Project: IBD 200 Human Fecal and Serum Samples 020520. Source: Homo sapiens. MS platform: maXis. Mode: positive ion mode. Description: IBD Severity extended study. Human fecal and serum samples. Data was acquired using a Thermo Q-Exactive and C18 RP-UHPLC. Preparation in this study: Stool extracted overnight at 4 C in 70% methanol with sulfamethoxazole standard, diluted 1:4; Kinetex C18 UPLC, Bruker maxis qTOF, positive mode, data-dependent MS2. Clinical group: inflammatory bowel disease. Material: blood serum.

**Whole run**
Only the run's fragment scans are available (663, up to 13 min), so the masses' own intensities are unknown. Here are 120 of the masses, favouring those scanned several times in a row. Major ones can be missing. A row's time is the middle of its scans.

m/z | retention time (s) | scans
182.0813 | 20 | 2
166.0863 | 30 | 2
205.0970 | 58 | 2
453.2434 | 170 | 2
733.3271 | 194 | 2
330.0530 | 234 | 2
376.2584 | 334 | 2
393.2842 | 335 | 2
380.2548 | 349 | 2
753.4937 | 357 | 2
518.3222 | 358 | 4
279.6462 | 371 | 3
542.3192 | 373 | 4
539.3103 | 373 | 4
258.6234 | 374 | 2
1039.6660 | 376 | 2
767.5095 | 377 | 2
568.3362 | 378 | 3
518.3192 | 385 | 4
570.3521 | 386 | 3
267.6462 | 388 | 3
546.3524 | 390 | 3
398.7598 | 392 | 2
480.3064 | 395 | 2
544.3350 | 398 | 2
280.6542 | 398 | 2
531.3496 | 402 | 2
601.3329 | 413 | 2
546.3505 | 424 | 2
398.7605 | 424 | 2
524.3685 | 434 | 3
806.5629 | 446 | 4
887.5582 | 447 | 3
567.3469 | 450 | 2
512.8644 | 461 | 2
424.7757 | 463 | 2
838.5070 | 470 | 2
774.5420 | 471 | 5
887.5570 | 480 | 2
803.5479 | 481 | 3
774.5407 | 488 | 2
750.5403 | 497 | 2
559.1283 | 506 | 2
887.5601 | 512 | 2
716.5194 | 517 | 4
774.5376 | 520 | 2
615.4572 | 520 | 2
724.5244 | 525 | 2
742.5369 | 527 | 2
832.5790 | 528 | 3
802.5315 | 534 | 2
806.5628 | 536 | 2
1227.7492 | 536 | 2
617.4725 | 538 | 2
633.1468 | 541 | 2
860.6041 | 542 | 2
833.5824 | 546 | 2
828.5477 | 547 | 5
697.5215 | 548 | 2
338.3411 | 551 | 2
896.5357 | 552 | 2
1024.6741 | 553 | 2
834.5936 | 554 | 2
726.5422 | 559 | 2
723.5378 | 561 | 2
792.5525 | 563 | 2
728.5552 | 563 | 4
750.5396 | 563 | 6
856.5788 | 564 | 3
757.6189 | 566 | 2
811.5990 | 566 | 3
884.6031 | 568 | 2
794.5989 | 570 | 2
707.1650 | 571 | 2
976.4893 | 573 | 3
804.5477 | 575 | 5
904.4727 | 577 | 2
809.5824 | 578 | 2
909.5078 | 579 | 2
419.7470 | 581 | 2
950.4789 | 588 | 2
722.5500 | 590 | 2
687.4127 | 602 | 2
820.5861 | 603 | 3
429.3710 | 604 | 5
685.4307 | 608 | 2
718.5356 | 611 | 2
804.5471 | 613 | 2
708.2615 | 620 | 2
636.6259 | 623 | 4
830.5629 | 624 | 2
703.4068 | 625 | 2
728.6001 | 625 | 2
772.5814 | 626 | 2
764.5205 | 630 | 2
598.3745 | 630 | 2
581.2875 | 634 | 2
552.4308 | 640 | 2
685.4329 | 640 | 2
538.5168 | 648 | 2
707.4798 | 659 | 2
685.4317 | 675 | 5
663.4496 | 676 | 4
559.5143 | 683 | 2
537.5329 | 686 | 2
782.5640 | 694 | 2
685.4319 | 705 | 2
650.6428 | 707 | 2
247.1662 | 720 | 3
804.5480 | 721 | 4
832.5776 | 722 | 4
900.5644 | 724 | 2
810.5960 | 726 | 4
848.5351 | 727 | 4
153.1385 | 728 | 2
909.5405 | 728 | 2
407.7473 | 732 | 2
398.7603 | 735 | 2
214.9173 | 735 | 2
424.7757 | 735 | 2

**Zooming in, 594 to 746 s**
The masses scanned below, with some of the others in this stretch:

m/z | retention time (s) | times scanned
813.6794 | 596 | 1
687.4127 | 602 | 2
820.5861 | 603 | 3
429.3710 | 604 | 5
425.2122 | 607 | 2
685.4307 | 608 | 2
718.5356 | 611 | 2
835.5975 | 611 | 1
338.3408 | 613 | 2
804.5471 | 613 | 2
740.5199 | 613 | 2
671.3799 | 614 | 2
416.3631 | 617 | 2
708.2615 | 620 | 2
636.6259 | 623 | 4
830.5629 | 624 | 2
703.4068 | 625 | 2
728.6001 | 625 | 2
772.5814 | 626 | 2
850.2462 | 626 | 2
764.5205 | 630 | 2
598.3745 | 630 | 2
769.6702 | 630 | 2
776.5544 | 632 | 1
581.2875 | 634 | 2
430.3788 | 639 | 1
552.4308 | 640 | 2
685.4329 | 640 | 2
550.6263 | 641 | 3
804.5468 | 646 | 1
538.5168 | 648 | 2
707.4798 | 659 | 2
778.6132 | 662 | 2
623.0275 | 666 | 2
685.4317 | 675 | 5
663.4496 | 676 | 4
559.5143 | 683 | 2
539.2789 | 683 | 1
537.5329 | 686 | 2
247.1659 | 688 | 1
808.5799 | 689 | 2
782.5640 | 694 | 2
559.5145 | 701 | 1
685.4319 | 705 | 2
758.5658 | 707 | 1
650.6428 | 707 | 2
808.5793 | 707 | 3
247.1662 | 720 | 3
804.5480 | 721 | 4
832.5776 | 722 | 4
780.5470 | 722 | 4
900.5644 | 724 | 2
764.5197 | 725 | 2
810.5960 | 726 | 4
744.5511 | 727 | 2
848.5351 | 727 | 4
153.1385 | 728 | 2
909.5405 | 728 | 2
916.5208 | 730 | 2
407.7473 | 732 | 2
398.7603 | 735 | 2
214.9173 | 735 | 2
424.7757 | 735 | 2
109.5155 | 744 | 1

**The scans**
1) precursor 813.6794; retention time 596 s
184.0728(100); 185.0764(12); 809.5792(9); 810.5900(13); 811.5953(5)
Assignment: The ion is C47H94N2O6P+.

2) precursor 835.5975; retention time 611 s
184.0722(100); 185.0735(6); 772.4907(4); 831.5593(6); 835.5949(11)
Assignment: Tentative composition C48H85NO8P+. What was isolated is the M+1 isotope of that ion.

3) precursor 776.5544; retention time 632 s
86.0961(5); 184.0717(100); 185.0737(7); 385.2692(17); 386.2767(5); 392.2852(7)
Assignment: The ion is C45H79NO7P+.

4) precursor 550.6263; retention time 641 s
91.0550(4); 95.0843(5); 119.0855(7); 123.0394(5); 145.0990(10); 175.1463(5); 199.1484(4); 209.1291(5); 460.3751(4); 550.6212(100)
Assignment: By mass alone: 91.0550 C7H7+. No formula scored well. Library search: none.

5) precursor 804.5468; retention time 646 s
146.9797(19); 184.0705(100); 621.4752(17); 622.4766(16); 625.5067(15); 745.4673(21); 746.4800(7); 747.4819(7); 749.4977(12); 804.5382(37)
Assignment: Tentative composition C46H79NO8P+. A better scan would help confirm this.

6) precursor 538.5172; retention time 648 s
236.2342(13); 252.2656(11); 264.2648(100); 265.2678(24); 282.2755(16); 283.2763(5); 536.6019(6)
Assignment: The ion is C34H68NO3+. A better scan would help confirm this. Much of the strong signal is not assigned to this ion.

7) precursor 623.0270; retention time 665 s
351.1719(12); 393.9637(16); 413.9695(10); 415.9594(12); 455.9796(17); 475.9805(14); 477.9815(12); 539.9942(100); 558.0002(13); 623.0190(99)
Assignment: Likely inorganic or metal-containing ion. A better scan would help confirm this.

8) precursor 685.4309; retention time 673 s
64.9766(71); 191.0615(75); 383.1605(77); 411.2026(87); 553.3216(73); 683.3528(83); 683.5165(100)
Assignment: Tentative composition C42H63NaO4P+. This ion alone may not settle the call.

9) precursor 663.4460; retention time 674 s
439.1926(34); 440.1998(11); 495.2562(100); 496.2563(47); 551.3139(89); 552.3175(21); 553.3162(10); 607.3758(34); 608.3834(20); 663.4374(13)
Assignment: Tentative composition C42H64O4P+. A better scan would help confirm this. Much of the strong signal is not assigned to this ion.

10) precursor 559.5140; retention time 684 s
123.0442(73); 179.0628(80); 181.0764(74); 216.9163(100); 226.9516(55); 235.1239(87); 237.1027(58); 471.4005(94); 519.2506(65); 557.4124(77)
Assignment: The ion is C34H68N2NaO2+. This ion alone may not settle the call.

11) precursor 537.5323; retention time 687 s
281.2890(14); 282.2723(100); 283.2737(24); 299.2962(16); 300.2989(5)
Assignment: The ion is C34H69N2O2+. A better scan would help confirm this. Much of the strong signal is not assigned to this ion.

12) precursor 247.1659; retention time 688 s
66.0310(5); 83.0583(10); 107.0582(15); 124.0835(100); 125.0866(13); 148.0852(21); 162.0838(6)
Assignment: Tentative composition C12H19N6+. This spectrum alone may not be enough to confirm it. Much of the strong signal is not assigned to this ion.

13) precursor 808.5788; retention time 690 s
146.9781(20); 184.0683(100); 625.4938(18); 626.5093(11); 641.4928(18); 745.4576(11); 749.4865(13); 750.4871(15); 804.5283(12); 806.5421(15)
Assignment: Tentative composition C46H83NO8P+. Much of the strong signal is not assigned to this ion.

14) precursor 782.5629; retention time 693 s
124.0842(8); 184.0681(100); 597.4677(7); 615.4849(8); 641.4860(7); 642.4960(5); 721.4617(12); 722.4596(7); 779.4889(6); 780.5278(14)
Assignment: Tentative composition C42H82NNaO8P+. Much of the strong signal is not assigned to this ion.

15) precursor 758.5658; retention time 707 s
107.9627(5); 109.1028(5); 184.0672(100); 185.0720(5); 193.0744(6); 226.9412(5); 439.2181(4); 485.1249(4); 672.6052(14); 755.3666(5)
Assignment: Tentative composition C42H81NO8P+.
Peak assignments: 109.1028 C8H13+

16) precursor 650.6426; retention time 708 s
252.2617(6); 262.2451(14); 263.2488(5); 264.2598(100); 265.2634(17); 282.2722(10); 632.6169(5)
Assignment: The ion is C42H84NO3+. A better scan would help confirm this. Much of the strong signal is not assigned to this ion.

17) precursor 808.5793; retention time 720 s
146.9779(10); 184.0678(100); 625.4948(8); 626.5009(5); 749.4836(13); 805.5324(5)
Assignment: Tentative composition C46H83NO8P+. Much of the strong signal is not assigned to this ion.

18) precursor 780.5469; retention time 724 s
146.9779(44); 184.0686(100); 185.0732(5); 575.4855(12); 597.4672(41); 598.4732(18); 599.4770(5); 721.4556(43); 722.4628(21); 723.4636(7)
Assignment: Tentative composition C44H79NO8P+. Much of the strong signal is not assigned to this ion.

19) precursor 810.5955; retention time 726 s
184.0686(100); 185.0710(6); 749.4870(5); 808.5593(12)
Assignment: The ion is C46H85NO8P+. Much of the strong signal is not assigned to this ion.

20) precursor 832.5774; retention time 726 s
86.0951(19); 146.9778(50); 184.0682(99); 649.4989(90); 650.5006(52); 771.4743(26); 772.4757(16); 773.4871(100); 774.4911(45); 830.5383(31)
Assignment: Tentative composition C46H84NNaO8P+. This ion alone may not settle the call.

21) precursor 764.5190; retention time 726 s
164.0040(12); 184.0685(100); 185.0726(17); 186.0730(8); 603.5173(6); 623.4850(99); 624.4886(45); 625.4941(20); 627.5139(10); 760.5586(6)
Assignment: Tentative composition C43H75NO8P+.

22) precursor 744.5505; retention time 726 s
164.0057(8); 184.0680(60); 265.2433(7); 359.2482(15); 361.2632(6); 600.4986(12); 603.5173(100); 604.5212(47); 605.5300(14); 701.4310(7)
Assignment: Tentative composition C41H79NO8P+. Class: Glycerophospholipids.
Peak assignments: 359.2482 C22H33NO3+•; 605.5300 C35H74O5P+

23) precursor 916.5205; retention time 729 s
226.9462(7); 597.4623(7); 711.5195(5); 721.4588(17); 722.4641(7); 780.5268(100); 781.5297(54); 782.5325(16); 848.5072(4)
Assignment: Tentative composition C46H78NO17+.
Peak assignments: 597.4623 C31H65O10+; 711.5195 C44H71O7+; 780.5268 C43H74NO11+; 848.5072 C42H74NO16+

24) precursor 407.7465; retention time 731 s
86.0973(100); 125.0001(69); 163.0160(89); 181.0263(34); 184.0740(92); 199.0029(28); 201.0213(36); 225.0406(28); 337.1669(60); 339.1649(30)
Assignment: By mass alone: 86.0973 C5H12N+. No formula scored well. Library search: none.

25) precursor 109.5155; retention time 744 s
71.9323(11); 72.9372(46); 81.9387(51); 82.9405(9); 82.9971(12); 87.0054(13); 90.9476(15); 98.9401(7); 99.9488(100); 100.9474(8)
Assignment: Likely inorganic or metal-containing ion.

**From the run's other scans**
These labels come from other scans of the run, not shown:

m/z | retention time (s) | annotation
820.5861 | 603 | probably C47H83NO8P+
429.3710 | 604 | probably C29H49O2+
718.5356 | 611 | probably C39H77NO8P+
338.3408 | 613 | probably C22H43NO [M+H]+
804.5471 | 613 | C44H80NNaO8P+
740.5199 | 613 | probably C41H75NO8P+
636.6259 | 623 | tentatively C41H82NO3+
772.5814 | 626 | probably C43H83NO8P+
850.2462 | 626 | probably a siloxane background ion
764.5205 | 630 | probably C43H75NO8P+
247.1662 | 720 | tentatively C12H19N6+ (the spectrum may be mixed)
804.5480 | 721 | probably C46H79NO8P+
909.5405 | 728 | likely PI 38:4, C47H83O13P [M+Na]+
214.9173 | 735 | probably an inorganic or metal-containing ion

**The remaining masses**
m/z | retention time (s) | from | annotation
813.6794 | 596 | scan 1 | probably C47H94N2O6P+
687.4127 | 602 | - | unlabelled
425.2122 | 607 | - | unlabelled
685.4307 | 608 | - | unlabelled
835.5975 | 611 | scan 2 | perhaps an isotope peak of C48H85NO8P+
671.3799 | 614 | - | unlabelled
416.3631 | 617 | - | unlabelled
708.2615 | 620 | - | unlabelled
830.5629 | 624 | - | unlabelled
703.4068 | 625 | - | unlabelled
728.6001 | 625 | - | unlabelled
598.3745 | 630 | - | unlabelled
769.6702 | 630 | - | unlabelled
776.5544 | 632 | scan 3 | probably C45H79NO7P+
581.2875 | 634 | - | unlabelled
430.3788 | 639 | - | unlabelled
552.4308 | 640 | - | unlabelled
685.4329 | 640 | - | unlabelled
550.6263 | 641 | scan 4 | unlabelled
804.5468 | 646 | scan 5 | tentatively C46H79NO8P+
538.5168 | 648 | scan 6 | probably C34H68NO3+ (the spectrum may be mixed)
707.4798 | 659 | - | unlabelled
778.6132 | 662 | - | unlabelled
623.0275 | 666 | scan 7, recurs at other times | probably an inorganic or metal-containing ion (perhaps background, or a peak's tail)
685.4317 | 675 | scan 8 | tentatively C42H63NaO4P+
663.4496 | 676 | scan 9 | tentatively C42H64O4P+ (the spectrum may be mixed)
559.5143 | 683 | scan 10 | probably C34H68N2NaO2+
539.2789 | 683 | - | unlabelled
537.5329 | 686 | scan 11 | probably C34H69N2O2+ (the spectrum may be mixed)
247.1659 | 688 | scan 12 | tentatively C12H19N6+ (the spectrum may be mixed)
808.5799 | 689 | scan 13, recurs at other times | tentatively C46H83NO8P+ (the spectrum may be mixed) (perhaps background, or a peak's tail)
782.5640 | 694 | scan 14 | tentatively C42H82NNaO8P+ (the spectrum may be mixed)
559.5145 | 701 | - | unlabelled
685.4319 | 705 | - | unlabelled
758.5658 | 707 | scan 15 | tentatively C42H81NO8P+
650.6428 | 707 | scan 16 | probably C42H84NO3+ (the spectrum may be mixed)
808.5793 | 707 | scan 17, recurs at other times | tentatively C46H83NO8P+ (the spectrum may be mixed) (perhaps background, or a peak's tail)
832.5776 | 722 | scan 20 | tentatively C46H84NNaO8P+
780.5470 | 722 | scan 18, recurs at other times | tentatively C44H79NO8P+ (the spectrum may be mixed) (perhaps background, or a peak's tail)
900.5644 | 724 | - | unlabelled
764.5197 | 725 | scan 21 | tentatively C43H75NO8P+
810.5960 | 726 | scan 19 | probably C46H85NO8P+ (the spectrum may be mixed)
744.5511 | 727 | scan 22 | tentatively C41H79NO8P+
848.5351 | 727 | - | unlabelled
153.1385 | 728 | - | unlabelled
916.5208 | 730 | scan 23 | tentatively C46H78NO17+
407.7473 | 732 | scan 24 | unlabelled
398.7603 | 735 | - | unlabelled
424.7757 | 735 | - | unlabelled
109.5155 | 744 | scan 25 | probably an inorganic or metal-containing ion